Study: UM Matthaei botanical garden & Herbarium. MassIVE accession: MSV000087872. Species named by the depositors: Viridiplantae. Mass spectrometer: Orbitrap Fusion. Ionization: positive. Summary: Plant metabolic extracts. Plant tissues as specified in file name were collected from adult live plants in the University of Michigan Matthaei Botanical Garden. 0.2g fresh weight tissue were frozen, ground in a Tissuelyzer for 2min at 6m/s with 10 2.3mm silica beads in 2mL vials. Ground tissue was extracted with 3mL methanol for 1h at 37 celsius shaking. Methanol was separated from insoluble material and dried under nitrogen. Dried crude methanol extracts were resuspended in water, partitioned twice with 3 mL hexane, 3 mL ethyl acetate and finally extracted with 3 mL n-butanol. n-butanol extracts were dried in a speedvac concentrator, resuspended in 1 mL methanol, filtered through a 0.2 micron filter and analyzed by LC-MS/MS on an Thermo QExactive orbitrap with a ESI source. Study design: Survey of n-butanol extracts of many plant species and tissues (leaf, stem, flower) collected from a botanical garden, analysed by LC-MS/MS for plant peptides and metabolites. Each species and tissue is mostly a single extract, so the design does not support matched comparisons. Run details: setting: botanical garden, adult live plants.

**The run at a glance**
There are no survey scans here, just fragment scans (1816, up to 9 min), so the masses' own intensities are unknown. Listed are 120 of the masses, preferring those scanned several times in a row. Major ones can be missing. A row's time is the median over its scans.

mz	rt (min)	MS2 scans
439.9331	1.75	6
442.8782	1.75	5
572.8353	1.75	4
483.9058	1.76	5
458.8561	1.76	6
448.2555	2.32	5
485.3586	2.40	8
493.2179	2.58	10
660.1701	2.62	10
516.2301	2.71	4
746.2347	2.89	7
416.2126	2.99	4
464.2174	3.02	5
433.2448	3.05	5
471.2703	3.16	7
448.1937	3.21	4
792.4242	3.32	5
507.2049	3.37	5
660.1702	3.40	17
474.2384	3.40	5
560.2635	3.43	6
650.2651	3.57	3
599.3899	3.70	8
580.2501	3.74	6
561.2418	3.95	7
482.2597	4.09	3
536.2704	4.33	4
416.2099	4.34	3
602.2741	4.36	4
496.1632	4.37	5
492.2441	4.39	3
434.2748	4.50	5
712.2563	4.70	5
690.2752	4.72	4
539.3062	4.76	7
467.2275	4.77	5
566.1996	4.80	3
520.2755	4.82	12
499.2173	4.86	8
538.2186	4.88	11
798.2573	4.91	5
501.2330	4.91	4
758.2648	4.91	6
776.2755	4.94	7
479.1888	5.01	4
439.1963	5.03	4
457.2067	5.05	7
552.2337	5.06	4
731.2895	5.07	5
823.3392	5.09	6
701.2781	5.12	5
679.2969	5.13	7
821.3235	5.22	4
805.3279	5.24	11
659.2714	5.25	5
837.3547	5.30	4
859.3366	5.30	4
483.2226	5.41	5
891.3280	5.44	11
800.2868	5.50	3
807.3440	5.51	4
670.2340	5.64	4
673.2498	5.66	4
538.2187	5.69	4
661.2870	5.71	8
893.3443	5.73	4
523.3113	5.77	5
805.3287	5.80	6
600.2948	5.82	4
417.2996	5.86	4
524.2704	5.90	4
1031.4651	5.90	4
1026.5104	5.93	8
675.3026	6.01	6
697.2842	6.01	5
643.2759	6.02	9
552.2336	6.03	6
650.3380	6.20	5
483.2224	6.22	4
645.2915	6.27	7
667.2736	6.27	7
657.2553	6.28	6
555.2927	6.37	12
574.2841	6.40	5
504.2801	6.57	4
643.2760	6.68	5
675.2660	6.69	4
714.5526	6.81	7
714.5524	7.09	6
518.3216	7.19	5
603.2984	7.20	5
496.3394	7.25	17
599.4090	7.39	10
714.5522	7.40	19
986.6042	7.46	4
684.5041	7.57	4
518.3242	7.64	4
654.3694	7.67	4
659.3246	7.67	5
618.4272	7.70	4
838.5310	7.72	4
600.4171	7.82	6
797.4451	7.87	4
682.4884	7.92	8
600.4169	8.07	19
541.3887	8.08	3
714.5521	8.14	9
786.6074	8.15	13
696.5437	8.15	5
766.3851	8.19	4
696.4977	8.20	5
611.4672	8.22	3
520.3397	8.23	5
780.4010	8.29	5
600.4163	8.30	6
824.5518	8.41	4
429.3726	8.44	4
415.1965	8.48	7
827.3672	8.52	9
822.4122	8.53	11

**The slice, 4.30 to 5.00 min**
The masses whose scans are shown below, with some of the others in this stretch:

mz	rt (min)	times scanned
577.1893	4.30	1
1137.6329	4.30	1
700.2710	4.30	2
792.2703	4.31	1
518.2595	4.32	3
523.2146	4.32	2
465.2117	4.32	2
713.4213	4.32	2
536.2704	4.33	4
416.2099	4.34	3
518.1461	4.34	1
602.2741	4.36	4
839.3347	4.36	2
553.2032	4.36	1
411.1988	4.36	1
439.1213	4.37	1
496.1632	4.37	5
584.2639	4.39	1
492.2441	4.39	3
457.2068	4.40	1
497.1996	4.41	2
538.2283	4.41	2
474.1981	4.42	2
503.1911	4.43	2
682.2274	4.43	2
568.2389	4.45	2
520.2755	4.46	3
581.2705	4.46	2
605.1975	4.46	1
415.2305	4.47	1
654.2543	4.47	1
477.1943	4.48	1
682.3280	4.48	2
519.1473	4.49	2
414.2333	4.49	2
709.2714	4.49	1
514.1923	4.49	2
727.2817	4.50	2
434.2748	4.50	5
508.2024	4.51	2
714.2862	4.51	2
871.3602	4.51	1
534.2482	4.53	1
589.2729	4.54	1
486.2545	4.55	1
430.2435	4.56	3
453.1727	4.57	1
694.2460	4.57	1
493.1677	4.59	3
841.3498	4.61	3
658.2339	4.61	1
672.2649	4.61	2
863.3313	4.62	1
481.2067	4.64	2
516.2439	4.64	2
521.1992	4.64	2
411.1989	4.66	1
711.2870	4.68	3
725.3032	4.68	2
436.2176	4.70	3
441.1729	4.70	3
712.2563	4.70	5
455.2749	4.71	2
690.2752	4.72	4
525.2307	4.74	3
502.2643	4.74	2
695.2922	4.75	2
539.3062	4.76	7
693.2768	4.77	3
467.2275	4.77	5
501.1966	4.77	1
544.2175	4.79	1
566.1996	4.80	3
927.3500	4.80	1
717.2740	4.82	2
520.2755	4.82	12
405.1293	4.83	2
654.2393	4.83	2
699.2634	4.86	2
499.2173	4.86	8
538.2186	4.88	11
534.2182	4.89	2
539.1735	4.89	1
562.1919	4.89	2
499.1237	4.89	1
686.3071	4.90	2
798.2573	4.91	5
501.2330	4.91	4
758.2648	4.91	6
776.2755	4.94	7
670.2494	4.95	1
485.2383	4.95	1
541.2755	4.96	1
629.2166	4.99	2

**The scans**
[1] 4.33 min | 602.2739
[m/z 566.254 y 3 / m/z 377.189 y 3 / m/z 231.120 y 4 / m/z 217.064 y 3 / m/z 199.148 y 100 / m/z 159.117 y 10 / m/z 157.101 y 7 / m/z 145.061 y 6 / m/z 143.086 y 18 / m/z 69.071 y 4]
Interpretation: Fragments with one fitting formula: 159.117 C12H15+, 157.101 C12H13+, 145.061 C5H9N2O3+, 143.086 C11H11+.

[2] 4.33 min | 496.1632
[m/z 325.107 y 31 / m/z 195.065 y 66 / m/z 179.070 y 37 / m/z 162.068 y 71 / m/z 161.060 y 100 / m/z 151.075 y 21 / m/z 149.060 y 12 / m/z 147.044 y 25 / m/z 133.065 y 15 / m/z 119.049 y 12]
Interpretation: Formula candidates: C23H30NO9S+ 0.77. If C23H30NO9S+: fragment formulas: 325.107 C19H17O5+, 195.065 C10H11O4+, 179.070 C10H11O3+, 161.060 C10H9O2+, 151.075 C9H11O2+, 149.060 C9H9O2+, 147.044 C9H7O2+, 133.065 C9H9O+, 119.049 C8H7O+.

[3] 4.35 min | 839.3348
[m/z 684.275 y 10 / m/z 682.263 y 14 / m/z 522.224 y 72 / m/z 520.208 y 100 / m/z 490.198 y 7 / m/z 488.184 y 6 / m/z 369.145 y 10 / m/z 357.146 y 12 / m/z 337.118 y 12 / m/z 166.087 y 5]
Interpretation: C41H51N4O15+; most likely C41H50N4O15 as [M+H]+. No structure assigned. Class: Tetrapyrroles and derivatives.
Annotated peaks: 166.087 = C9H12NO2+; 337.118 = C19H17N2O4+; 357.146 = C19H21N2O5+; 369.145 = C20H21N2O5+; 490.198 = C27H28N3O6+; 520.208 = C28H30N3O7+; 522.224 = C28H32N3O7+; 682.263 = C34H40N3O12+

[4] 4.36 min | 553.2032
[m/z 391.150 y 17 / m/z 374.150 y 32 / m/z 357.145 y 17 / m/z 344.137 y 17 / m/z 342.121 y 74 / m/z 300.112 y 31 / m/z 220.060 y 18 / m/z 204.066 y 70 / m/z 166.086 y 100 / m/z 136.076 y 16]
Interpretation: Ion formula probably C28H34NaO10+. This ion alone may not settle the call.

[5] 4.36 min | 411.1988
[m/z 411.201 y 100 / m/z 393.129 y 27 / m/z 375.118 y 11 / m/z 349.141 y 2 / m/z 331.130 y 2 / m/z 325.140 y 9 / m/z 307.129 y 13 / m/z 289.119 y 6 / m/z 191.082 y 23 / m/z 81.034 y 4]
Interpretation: Ion formula probably C19H32NaO8+. This scan alone may not settle the call.

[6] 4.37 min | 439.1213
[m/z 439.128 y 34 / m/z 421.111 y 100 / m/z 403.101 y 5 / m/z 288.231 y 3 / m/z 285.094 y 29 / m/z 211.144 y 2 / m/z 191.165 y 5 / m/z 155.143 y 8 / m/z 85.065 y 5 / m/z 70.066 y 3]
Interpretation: Mass differences fit H2O to 421.111. Fragments with one fitting formula: 155.143 C10H19O+, 85.065 C5H9O+.

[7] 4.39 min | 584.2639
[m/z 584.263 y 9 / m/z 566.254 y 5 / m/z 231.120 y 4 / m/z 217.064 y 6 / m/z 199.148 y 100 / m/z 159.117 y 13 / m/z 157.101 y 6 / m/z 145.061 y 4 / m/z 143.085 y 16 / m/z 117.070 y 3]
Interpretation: Ion formula probably C27H42N3O9S+.
Annotated peaks: 143.085 = C11H11+; 145.061 = C5H9N2O3+; 157.101 = C12H13+; 159.117 = C12H15+; 199.148 = C15H19+; 231.120 = C15H19S+; 566.254 = C27H40N3O8S+ (H2O lost); 584.263 = precursor

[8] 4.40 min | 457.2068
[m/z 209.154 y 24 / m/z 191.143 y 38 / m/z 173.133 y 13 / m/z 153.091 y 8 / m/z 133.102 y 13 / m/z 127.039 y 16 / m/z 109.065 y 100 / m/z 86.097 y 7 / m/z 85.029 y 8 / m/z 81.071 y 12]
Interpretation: C22H33O10+; most likely C22H32O10 as [M+H]+. No structure assigned.
Ranked candidates for C22H32O10 [M+H]+: CC1=CC(=O)CC(C)(C)C1C=CC(C)OC1OC(COC(=O)CC(=O)O)C(O)C(O)C1O (in silico) (8%); CC(=O)C=CC1=C(C)CC(OC2OC(COC(=O)CC(=O)O)C(O)C(O)C2O)CC1(C)C (in silico) (4%); none of these (88%)
Annotated peaks: 81.071 = C6H9+; 85.029 = C4H5O2+; 109.065 = C7H9O+; 127.039 = C6H7O3+; 133.102 = C10H13+; 153.091 = C9H13O2+; 173.133 = C13H17+; 191.143 = C13H19O+; 209.154 = C13H21O2+

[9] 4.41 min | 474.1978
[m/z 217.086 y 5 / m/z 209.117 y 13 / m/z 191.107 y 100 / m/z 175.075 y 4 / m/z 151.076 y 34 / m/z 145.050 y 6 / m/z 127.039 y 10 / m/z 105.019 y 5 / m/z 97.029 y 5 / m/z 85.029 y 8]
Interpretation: Ion formula probably C21H32NO11+.
Annotated peaks: 85.029 = C4H5O2+; 97.029 = C5H5O2+; 105.019 = C3H5O4+; 127.039 = C6H7O3+; 145.050 = C6H9O4+; 151.076 = C9H11O2+; 191.107 = C12H15O2+; 209.117 = C12H17O3+; 217.086 = C13H13O3+

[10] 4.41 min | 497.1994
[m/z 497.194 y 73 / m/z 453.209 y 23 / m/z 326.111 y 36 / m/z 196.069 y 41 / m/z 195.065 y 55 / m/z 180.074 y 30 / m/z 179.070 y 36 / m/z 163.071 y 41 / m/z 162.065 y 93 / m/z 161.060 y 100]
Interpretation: Mass differences fit CO2 to 453.209.

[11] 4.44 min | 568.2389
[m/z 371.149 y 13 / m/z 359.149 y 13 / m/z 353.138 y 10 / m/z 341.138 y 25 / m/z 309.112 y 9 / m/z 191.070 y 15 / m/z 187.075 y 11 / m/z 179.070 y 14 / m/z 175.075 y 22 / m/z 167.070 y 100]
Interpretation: [M+NH4]+ of C27H34O12; a weak lead is Scorzonoside, COc1cc(C2Oc3c(OC)cc(C=CCO)cc3C2CO)cc(OC)c1OC1OC(CO)C(O)C(O)C1O or something close to it. Class: 2-arylbenzofuran flavonoids.
Ranked candidates for C27H34O12 [M+NH4]+: Scorzonoside, COc1cc(C2Oc3c(OC)cc(C=CCO)cc3C2CO)cc(OC)c1OC1OC(CO)C(O)C(O)C1O (13%); COc1cc(C2Oc3c(OC)cc(C=CCO)cc3C2COC2OC(CO)C(O)C(O)C2O)cc(OC)c1O (4%); none of these (83%)
Annotated peaks: 167.070 = C9H11O3+; 175.075 = C11H11O2+; 179.070 = C10H11O3+; 187.075 = C12H11O2+; 191.070 = C11H11O3+; 309.112 = C19H17O4+; 341.138 = C20H21O5+; 359.149 = C20H23O6+; 371.149 = C21H23O6+

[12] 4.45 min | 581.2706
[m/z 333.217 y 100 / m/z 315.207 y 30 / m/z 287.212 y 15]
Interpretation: Ion formula probably C28H41N2O11+.
Annotated peaks: 287.212 = C18H27N2O+; 315.207 = C19H27N2O2+; 333.217 = C19H29N2O3+

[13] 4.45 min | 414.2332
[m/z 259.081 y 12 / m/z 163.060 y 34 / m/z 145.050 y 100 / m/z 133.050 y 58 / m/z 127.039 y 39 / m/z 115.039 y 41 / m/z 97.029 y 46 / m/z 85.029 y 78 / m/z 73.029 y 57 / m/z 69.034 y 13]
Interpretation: [M+NH4]+ of C17H32O10; a weak lead is hexyl 6-O-pentopyranosylhexopyranoside, CCCCCCOC1OC(COC2OCC(O)C(O)C2O)C(O)C(O)C1O or something close to it.
Ranked candidates for C17H32O10 [M+NH4]+: hexyl 6-O-pentopyranosylhexopyranoside, CCCCCCOC1OC(COC2OCC(O)C(O)C2O)C(O)C(O)C1O (42%); 1-Hexanol arabinosylglucoside, CCCCCCOC1OC(COC2OC(CO)C(O)C2O)C(O)C(O)C1O (9%); none of these (49%)
Annotated peaks: 69.034 = C4H5O+; 73.029 = C3H5O2+; 85.029 = C4H5O2+; 97.029 = C5H5O2+; 115.039 = C5H7O3+; 127.039 = C6H7O3+; 133.050 = C5H9O4+; 145.050 = C6H9O4+; 163.060 = C6H11O5+

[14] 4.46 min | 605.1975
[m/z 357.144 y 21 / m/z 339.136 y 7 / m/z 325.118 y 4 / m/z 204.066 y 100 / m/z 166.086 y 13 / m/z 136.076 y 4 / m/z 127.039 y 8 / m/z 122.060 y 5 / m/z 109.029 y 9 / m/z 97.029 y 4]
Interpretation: Fragments with one fitting formula: 127.039 C6H7O3+, 109.029 C6H5O2+. Formula candidates: C28H33N2O13+ 0.26.

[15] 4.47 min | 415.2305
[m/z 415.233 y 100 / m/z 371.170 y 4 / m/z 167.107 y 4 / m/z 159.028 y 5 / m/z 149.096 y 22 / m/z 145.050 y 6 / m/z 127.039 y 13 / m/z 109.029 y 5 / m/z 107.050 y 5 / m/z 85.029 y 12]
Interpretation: Fragments with one fitting formula: 167.107 C10H15O2+, 149.096 C10H13O+, 145.050 C6H9O4+, 127.039 C6H7O3+, 109.029 C6H5O2+, 107.050 C7H7O+, 85.029 C4H5O2+.

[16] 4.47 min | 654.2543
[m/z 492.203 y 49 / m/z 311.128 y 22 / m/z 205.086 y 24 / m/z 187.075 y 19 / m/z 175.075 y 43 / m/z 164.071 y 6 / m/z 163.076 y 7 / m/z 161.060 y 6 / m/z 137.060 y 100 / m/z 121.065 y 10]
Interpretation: Ion formula probably C34H40NO12+.
Annotated peaks: 121.065 = C8H9O+; 137.060 = C8H9O2+; 161.060 = C10H9O2+; 163.076 = C10H11O2+; 164.071 = C9H10NO2+; 175.075 = C11H11O2+; 187.075 = C12H11O2+; 205.086 = C12H13O3+; 311.128 = C19H19O4+; 492.203 = C28H30NO7+

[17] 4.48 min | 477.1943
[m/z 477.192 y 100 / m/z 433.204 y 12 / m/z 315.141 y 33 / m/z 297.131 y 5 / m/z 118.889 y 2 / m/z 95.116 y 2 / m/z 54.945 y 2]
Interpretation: Ion formula probably C19H34NaO12+.
Annotated peaks: 297.131 = C13H22NaO6+; 315.141 = C13H24NaO7+; 433.204 = C18H34NaO10+ (CO2 lost); 477.192 = precursor

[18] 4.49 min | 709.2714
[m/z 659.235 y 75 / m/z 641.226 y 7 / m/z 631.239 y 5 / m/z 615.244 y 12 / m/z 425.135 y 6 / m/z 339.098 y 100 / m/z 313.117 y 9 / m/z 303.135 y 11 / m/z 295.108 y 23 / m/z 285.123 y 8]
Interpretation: Formula candidates: C35H41N4O12+ 0.42.

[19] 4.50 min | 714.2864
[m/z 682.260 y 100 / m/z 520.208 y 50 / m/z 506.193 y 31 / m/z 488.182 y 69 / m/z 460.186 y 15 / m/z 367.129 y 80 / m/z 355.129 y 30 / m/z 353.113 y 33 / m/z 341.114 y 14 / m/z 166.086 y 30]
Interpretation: C35H44N3O13+; most likely C35H43N3O13 as [M+H]+. No structure assigned.
Annotated peaks: 166.086 = C9H12NO2+; 341.114 = C18H17N2O5+; 353.113 = C19H17N2O5+; 355.129 = C19H19N2O5+; 367.129 = C20H19N2O5+; 460.186 = C26H26N3O5+; 488.182 = C27H26N3O6+; 506.193 = C27H28N3O7+; 520.208 = C28H30N3O7+; 682.260 = C34H40N3O12+ (CH4O lost)

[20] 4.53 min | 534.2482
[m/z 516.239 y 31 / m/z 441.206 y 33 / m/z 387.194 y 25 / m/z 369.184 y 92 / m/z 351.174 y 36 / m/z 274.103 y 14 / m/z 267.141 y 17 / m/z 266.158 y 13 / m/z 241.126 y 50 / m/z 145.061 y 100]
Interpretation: Mass differences fit H2O to 516.239. Formula candidates: C23H40N3O9S+ 0.73. The first would be C23H39N3O9S as [M+H]+. If C23H40N3O9S+: peaks explained: 516.239 C23H38N3O8S+, 441.206 C21H33N2O6S+, 387.194 C18H31N2O5S+, 369.184 C18H29N2O4S+, 351.174 C18H27N2O3S+, 267.141 C15H23O2S+, 266.158 C15H24NOS+, 241.126 C13H21O2S+, 145.061 C5H9N2O3+.

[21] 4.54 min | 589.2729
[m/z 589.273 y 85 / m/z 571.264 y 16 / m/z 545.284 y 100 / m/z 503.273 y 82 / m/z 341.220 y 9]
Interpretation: Mass differences fit H2O to 571.264, CO2 to 545.284, C3H2O3 to 503.273. Formula candidates: C28H42N2NaO10+ 0.12; C23H46N2O13P+ 0.08.

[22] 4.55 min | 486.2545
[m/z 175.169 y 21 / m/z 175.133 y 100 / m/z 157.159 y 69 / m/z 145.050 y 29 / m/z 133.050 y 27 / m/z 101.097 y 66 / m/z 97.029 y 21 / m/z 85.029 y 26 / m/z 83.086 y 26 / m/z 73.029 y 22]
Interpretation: Ion formula probably C20H40NO12+. This ion alone may not settle the call.
Annotated peaks: 73.029 = C3H5O2+; 83.086 = C6H11+; 85.029 = C4H5O2+; 97.029 = C5H5O2+; 101.097 = C6H13O+; 133.050 = C5H9O4+; 145.050 = C6H9O4+; 157.159 = C10H21O+; 175.133 = C9H19O3+; 175.169 = C10H23O2+

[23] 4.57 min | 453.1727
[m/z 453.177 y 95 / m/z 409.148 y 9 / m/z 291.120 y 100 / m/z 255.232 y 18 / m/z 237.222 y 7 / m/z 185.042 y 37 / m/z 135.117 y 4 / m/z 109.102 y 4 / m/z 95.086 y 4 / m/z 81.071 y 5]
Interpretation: Mass differences fit C6H10O5 to 291.120. Formula candidates: C20H30NaO10+ 0.32.

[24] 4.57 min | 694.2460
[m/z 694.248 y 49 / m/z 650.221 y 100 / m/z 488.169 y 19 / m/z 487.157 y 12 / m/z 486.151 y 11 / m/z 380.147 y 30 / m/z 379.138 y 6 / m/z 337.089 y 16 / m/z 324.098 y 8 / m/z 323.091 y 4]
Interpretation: C34H41NNaO13+; most likely C34H41NO13 as [M+Na]+. No structure assigned. This ion alone may not settle the call.
Annotated peaks: 323.091 = C19H15O5+; 379.138 = C19H23O8+; 380.147 = C20H23NNaO5+; 486.151 = C23H27NaO10+•; 487.157 = C23H28NaO10+; 488.169 = C26H27NNaO7+; 650.221 = C32H37NNaO12+ (C2H4O lost); 694.248 = precursor

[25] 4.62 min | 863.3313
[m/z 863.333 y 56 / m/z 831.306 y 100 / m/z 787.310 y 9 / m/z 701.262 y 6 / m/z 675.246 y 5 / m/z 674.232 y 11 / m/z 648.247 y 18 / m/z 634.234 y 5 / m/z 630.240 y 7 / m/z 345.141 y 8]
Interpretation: [M+Na]+ of C41H52N4O15; a weak lead is COC(=O)C1C(=O)c2c([nH]c(Cc3[nH]c(C=O)c(C)c3CCOC3OC(CO)C(O)C(O)C3O)c2C)C1c1[nH]c(CC2NC(=O)C(C(O)CO)=C2C)c(C)c1CCC(=O)O or something close to it. Class: Tetrapyrroles and derivatives. This ion alone may not settle the call.
Annotated peaks: 630.240 = C28H40NO15+; 674.232 = C33H37N3NaO11+; 831.306 = C40H48N4NaO14+ (CH4O lost); 863.333 = precursor

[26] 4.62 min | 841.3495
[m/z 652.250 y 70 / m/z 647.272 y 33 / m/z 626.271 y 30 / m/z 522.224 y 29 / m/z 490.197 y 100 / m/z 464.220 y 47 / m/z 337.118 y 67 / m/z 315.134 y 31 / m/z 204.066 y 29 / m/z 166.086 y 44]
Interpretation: Appears at about the same time as scan 25, and the two masses fit one molecule, C41H52N4O15, as [M+Na]+ there and [M+H]+ here. [M+H]+ of C41H52N4O15; a weak lead is COC(=O)C1C(=O)c2c([nH]c(Cc3[nH]c(C=O)c(C)c3CCOC3OC(CO)C(O)C(O)C3O)c2C)C1c1[nH]c(CC2NC(=O)C(C(O)CO)=C2C)c(C)c1CCC(=O)O or something close to it. Class: Tetrapyrroles and derivatives.
Annotated peaks: 166.086 = C9H12NO2+; 204.066 = C11H10NO3+; 315.134 = C17H19N2O4+; 337.118 = C19H17N2O4+; 490.197 = C27H28N3O6+; 522.224 = C28H32N3O7+; 626.271 = C32H40N3O10+; 652.250 = C33H38N3O11+

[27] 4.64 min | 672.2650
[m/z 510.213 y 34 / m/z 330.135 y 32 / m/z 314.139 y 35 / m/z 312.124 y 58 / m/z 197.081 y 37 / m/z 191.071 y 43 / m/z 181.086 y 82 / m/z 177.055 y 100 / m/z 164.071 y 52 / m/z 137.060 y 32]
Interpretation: Comes out with scan 24, and the two masses fit one molecule, C34H41NO13, as [M+Na]+ there and [M+H]+ here. The ion is then C34H42NO13+.
Annotated peaks: 137.060 = C8H9O2+; 164.071 = C9H10NO2+; 177.055 = C10H9O3+; 181.086 = C10H13O3+; 191.071 = C11H11O3+; 197.081 = C10H13O4+; 312.124 = C18H18NO4+; 314.139 = C18H20NO4+; 330.135 = C18H20NO5+; 510.213 = C28H32NO8+

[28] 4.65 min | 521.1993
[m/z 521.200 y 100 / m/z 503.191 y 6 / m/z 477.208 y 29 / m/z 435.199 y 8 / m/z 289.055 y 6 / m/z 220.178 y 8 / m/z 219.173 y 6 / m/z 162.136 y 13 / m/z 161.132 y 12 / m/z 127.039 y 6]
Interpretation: Ion formula probably C24H34NaO11+.
Annotated peaks: 127.039 = C6H7O3+; 161.132 = C12H17+; 219.173 = C13H24NaO+; 435.199 = C21H32NaO8+ (C3H2O3 lost); 477.208 = C23H34NaO9+ (CO2 lost); 521.200 = precursor

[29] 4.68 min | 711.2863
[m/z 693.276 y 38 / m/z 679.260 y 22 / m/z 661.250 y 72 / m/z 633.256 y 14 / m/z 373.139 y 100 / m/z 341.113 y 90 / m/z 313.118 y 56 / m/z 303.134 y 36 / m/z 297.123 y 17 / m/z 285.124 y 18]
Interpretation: Ion formula probably C35H43N4O12+.
Annotated peaks: 285.124 = C16H17N2O3+; 297.123 = C17H17N2O3+; 303.134 = C16H19N2O4+; 313.118 = C17H17N2O4+; 341.113 = C18H17N2O5+; 373.139 = C19H21N2O6+; 633.256 = C33H37N4O9+ (C2H6O3 lost); 661.250 = C34H37N4O10+; 679.260 = C34H39N4O11+ (CH4O lost); 693.276 = C35H41N4O11+ (H2O lost)

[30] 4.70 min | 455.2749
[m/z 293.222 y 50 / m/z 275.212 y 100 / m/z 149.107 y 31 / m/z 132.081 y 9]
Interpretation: C23H39N2O7+; most likely C23H38N2O7 as [M+H]+. No structure assigned.
Annotated peaks: 132.081 = C9H10N+; 149.107 = C9H13N2+; 275.212 = C17H27N2O+; 293.222 = C17H29N2O2+

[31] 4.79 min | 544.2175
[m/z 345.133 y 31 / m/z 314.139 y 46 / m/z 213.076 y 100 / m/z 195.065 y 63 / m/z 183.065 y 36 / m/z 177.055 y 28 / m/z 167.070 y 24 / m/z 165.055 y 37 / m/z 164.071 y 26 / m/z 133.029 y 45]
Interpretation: Ion formula probably C28H34NO10+.
Annotated peaks: 133.029 = C8H5O2+; 164.071 = C9H10NO2+; 165.055 = C9H9O3+; 167.070 = C9H11O3+; 177.055 = C10H9O3+; 183.065 = C9H11O4+; 195.065 = C10H11O4+; 213.076 = C10H13O5+; 314.139 = C18H20NO4+; 345.133 = C19H21O6+

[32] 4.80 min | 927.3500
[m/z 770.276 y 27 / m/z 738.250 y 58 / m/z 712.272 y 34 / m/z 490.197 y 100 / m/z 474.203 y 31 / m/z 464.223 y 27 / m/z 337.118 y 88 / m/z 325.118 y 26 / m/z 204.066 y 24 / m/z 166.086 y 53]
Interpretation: No confident match or formula.

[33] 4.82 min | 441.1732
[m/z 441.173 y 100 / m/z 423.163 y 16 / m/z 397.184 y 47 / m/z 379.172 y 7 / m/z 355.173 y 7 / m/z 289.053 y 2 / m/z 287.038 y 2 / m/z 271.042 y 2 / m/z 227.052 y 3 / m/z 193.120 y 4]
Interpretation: C19H30NaO10+; most likely C19H30O10 as [M+Na]+. No structure assigned.
Ranked candidates for C19H30O10 [M+Na]+: CC(C)C1=CC(OC2OC(COC(=O)CC(=O)O)C(O)C(O)C2O)C(C)(O)CC1 (12%); C=CC(C)(O)CCC=C(C)COC1OC(COC(=O)CC(=O)O)C(O)C(O)C1O (in silico) (8%); none of these (80%)
Annotated peaks: 193.120 = C10H18NaO2+; 227.052 = C8H12NaO6+; 271.042 = C9H12NaO8+; 355.173 = C16H28NaO7+ (C3H2O3 lost); 379.172 = C18H28NaO7+ (CH2O3 lost); 397.184 = C18H30NaO8+ (CO2 lost); 423.163 = C19H28NaO9+ (H2O lost); 441.173 = precursor

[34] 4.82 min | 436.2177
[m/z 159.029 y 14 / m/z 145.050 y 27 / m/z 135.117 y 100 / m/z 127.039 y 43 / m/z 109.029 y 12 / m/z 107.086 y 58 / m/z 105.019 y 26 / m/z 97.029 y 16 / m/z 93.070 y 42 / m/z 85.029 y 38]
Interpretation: Elutes with scan 33, and together they fit one molecule, C19H30O10, as [M+Na]+ there and [M+NH4]+ here. So this ion is probably C19H34NO10+.
Ranked candidates for C19H30O10 [M+NH4]+: CC(C)C1=CC(OC2OC(COC(=O)CC(=O)O)C(O)C(O)C2O)C(C)(O)CC1 (11%); CC(C)C1=C(OC2OC(COC(=O)CC(=O)O)C(O)C(O)C2O)CC(C)(O)CC1 (4%); none of these (85%)
Annotated peaks: 85.029 = C4H5O2+; 93.070 = C7H9+; 97.029 = C5H5O2+; 105.019 = C3H5O4+; 107.086 = C8H11+; 109.029 = C6H5O2+; 127.039 = C6H7O3+; 135.117 = C10H15+; 145.050 = C6H9O4+; 159.029 = C6H7O5+

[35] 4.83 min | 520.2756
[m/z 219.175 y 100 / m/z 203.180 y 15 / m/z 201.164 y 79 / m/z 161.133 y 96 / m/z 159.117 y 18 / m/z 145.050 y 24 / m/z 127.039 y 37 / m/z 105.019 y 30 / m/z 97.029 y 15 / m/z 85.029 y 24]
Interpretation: C24H42NO11+; most likely C24H38O11 as [M+NH4]+. No structure assigned.
Annotated peaks: 85.029 = C4H5O2+; 97.029 = C5H5O2+; 105.019 = C3H5O4+; 127.039 = C6H7O3+; 145.050 = C6H9O4+; 159.117 = C12H15+; 161.133 = C12H17+; 201.164 = C15H21+; 203.180 = C15H23+; 219.175 = C15H23O+

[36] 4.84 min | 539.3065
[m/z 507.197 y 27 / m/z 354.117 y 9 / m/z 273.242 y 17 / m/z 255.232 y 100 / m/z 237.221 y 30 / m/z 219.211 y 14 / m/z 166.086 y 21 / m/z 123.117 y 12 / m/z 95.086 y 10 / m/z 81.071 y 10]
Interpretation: C25H47O12+; most likely C25H46O12 as [M+H]+. No structure assigned.
Annotated peaks: 81.071 = C6H9+; 95.086 = C7H11+; 123.117 = C9H15+; 219.211 = C16H27+; 237.221 = C16H29O+; 255.232 = C16H31O2+; 273.242 = C16H33O3+

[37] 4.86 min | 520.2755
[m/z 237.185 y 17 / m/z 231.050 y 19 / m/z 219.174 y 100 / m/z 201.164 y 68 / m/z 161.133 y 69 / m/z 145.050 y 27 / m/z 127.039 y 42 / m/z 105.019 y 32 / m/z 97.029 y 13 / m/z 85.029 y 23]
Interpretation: C24H42NO11+; most likely C24H38O11 as [M+NH4]+. No structure assigned.
Annotated peaks: 85.029 = C4H5O2+; 97.029 = C5H5O2+; 105.019 = C3H5O4+; 127.039 = C6H7O3+; 145.050 = C6H9O4+; 161.133 = C12H17+; 201.164 = C15H21+; 219.174 = C15H23O+; 231.050 = C9H11O7+; 237.185 = C15H25O2+

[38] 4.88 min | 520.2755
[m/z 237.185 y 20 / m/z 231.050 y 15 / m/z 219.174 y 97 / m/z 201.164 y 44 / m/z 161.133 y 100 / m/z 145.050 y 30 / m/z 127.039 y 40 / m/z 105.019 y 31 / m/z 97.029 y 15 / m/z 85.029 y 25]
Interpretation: C24H42NO11+; most likely C24H38O11 as [M+NH4]+. No structure assigned.
Annotated peaks: 85.029 = C4H5O2+; 97.029 = C5H5O2+; 105.019 = C3H5O4+; 127.039 = C6H7O3+; 145.050 = C6H9O4+; 161.133 = C12H17+; 201.164 = C15H21+; 219.174 = C15H23O+; 231.050 = C9H11O7+; 237.185 = C15H25O2+

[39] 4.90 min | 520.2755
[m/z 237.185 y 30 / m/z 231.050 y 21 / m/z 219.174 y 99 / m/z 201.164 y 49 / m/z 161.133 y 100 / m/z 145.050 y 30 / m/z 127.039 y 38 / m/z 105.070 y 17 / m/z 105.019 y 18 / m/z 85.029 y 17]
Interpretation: C24H42NO11+; most likely C24H38O11 as [M+NH4]+. No structure assigned.
Annotated peaks: 85.029 = C4H5O2+; 105.019 = C3H5O4+; 105.070 = C8H9+; 127.039 = C6H7O3+; 145.050 = C6H9O4+; 161.133 = C12H17+; 201.164 = C15H21+; 219.174 = C15H23O+; 231.050 = C9H11O7+; 237.185 = C15H25O2+

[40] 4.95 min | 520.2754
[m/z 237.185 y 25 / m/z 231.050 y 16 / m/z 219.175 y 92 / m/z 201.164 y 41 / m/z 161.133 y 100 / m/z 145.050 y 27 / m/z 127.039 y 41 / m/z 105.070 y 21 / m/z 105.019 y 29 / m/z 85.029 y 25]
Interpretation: C24H42NO11+; most likely C24H38O11 as [M+NH4]+. No structure assigned.
Annotated peaks: 85.029 = C4H5O2+; 105.019 = C3H5O4+; 105.070 = C8H9+; 127.039 = C6H7O3+; 145.050 = C6H9O4+; 161.133 = C12H17+; 201.164 = C15H21+; 219.175 = C15H23O+; 231.050 = C9H11O7+; 237.185 = C15H25O2+

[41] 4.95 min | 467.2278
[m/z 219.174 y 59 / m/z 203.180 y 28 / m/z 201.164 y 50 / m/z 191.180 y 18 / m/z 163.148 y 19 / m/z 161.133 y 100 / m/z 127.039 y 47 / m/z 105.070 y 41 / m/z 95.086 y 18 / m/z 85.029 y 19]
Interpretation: Appears at about the same time as scan 35, and the two masses fit one molecule, C24H38O11, as [M+NH4]+ there and [M+H-2H2O]+ here. That would make the ion C24H35O9+.
Annotated peaks: 85.029 = C4H5O2+; 95.086 = C7H11+; 105.070 = C8H9+; 127.039 = C6H7O3+; 161.133 = C12H17+; 163.148 = C12H19+; 191.180 = C14H23+; 201.164 = C15H21+; 203.180 = C15H23+; 219.174 = C15H23O+

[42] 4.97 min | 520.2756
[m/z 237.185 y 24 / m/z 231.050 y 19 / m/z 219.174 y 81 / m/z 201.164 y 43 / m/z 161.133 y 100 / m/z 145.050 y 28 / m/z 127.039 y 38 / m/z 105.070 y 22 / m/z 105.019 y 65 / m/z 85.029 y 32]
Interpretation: C24H42NO11+; most likely C24H38O11 as [M+NH4]+. No structure assigned.
Annotated peaks: 85.029 = C4H5O2+; 105.019 = C3H5O4+; 105.070 = C8H9+; 127.039 = C6H7O3+; 145.050 = C6H9O4+; 161.133 = C12H17+; 201.164 = C15H21+; 219.174 = C15H23O+; 231.050 = C9H11O7+; 237.185 = C15H25O2+

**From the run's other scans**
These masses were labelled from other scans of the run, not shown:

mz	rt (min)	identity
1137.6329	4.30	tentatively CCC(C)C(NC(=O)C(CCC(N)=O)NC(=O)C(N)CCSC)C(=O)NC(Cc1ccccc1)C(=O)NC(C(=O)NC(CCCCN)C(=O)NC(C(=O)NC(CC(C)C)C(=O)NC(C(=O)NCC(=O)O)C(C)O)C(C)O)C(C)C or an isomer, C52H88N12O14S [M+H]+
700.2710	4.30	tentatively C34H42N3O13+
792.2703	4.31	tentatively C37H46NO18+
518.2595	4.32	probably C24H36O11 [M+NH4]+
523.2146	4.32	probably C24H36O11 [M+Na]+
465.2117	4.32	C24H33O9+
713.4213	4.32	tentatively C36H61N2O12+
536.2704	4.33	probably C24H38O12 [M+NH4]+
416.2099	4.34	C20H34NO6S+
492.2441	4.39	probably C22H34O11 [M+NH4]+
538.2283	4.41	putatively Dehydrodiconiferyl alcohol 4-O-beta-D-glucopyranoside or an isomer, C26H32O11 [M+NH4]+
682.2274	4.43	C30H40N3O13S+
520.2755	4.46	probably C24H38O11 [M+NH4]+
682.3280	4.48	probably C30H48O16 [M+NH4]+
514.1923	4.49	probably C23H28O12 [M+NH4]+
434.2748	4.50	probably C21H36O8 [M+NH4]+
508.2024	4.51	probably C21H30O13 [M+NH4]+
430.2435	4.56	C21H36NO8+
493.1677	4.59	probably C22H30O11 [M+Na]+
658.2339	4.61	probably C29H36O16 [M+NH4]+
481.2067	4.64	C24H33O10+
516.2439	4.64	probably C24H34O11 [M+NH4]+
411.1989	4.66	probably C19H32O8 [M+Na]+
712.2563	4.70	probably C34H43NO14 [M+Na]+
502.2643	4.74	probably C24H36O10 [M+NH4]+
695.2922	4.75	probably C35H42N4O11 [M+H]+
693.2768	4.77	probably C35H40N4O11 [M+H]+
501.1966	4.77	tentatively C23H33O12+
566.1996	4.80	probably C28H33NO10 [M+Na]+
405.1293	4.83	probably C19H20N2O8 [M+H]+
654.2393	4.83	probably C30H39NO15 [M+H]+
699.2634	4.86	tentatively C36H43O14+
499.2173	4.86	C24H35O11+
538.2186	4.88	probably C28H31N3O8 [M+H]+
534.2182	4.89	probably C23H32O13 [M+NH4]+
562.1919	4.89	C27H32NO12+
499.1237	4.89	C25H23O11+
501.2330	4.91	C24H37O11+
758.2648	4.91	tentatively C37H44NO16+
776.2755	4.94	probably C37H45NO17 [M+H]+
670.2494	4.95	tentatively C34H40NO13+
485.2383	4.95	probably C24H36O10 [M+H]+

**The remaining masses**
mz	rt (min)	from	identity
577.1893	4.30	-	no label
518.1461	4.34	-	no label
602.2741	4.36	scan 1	no label
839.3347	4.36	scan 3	probably C41H50N4O15 [M+H]+
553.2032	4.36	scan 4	tentatively C28H34NaO10+
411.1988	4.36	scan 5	tentatively C19H32NaO8+
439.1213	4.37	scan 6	no label
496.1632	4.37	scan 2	no label
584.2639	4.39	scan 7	tentatively C27H42N3O9S+
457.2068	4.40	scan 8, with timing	probably [M+H-H2O]+ of the molecule that gives 492.2441 (C22H34O11)
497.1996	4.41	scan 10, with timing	probably [M+Na]+ of the molecule that gives 492.2441 (C22H34O11)
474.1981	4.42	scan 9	tentatively C21H32NO11+
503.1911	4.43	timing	probably [M+H-H2O]+ of the molecule that gives 538.2283 (C26H32O11)
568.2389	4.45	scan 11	tentatively Scorzonoside or an isomer, C27H34O12 [M+NH4]+
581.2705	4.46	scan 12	tentatively C28H41N2O11+
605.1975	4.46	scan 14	no label
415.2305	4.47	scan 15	no label
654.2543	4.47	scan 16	tentatively C34H40NO12+
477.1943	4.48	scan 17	tentatively C19H34NaO12+
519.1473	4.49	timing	probably [M+Na]+ of the molecule that gives 514.1923 (C23H28O12)
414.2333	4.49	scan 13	tentatively hexyl 6-O-pentopyranosylhexopyranoside or an isomer, C17H32O10 [M+NH4]+
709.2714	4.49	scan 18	no label
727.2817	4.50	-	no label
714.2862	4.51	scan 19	probably C35H43N3O13 [M+H]+
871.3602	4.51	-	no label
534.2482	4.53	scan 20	no label
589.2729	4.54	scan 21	no label
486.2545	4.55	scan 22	tentatively C20H40NO12+
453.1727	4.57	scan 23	no label
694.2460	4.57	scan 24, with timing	probably [M+Na]+ of the molecule that gives 672.2649 (C34H41NO13)
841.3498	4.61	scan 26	tentatively COC(=O)C1C(=O)c2c([nH]c(Cc3[nH]c(C=O)c(C)c3CCOC3OC(CO)C(O)C(O)C3O)c2C)C1c1[nH]c(CC2NC(=O)C(C(O)CO)=C2C)c(C)c1CCC(=O)O or an isomer, C41H52N4O15 [M+H]+
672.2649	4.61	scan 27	probably C34H41NO13 [M+H]+
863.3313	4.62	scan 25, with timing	probably [M+Na]+ of the molecule that gives 841.3498 (C41H52N4O15)
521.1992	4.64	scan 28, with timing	probably [M+Na]+ of the molecule that gives 516.2439 (C24H34O11)
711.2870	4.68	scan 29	tentatively C35H43N4O12+
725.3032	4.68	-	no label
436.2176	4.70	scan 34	probably C19H30O10 [M+NH4]+
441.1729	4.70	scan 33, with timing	probably [M+Na]+ of the molecule that gives 436.2176 (C19H30O10)
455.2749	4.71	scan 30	probably C23H38N2O7 [M+H]+
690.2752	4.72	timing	probably [M+H]+ of the molecule that gives 712.2563 (C34H43NO14)
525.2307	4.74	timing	probably [M+Na]+ of the molecule that gives 520.2755 (C24H38O11)
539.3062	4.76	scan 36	probably C25H46O12 [M+H]+
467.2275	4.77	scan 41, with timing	probably [M+H-2H2O]+ of the molecule that gives 520.2755 (C24H38O11)
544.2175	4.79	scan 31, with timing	probably [M+H]+ of the molecule that gives 566.1996 (C28H33NO10)
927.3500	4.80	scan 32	no label
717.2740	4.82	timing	probably [M+Na]+ of the molecule that gives 695.2922 (C35H42N4O11)
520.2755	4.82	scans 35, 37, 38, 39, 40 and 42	probably C24H38O11 [M+NH4]+
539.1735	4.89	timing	probably [M+Na]+ of the molecule that gives 534.2182 (C23H32O13)
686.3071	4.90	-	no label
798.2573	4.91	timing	probably [M+Na]+ of the molecule that gives 776.2755 (C37H45NO17)
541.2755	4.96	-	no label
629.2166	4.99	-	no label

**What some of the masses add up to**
- At 4.39 min, 3 masses probably come from one molecule, C22H34O11: 492.2441 [M+NH4]+, 497.1996 [M+Na]+ and 457.2068 [M+H-H2O]+.
- At 4.41 min, 2 masses probably come from one molecule, putatively Dehydrodiconiferyl alcohol 4-O-beta-D-glucopyranoside or an isomer (C26H32O11): 538.2283 [M+NH4]+ and 503.1911 [M+H-H2O]+.
- At 4.49 min, 2 masses probably come from one molecule, C23H28O12: 514.1923 [M+NH4]+ and 519.1473 [M+Na]+.
- At 4.61 min, 2 masses probably come from one molecule, tentatively COC(=O)C1C(=O)c2c([nH]c(Cc3[nH]c(C=O)c(C)c3CCOC3OC(CO)C(O)C(O)C3O)c2C)C1c1[nH]c(CC2NC(=O)C(C(O)CO)=C2C)c(C)c1CCC(=O)O or an isomer (C41H52N4O15): 841.3498 [M+H]+ and 863.3313 [M+Na]+.
- At 4.61 min, 2 masses probably come from one molecule, C34H41NO13: 672.2649 [M+H]+ and 694.2460 [M+Na]+.
- At 4.64 min, 2 masses probably come from one molecule, C24H34O11: 516.2439 [M+NH4]+ and 521.1992 [M+Na]+.
- At 4.70 min, 2 masses probably come from one molecule, C19H30O10: 436.2176 [M+NH4]+ and 441.1729 [M+Na]+.
- At 4.70 min, 2 masses probably come from one molecule, C34H43NO14: 712.2563 [M+Na]+ and 690.2752 [M+H]+.
- At 4.75 min, 2 masses probably come from one molecule, C35H42N4O11: 695.2922 [M+H]+ and 717.2740 [M+Na]+.
- At 4.80 min, 2 masses probably come from one molecule, C28H33NO10: 566.1996 [M+Na]+ and 544.2175 [M+H]+.
- At 4.82 min, 3 masses probably come from one molecule, C24H38O11: 520.2755 [M+NH4]+, 525.2307 [M+Na]+ and 467.2275 [M+H-2H2O]+.
- At 4.89 min, 2 masses probably come from one molecule, C23H32O13: 534.2182 [M+NH4]+ and 539.1735 [M+Na]+.
- At 4.94 min, 2 masses probably come from one molecule, C37H45NO17: 776.2755 [M+H]+ and 798.2573 [M+Na]+.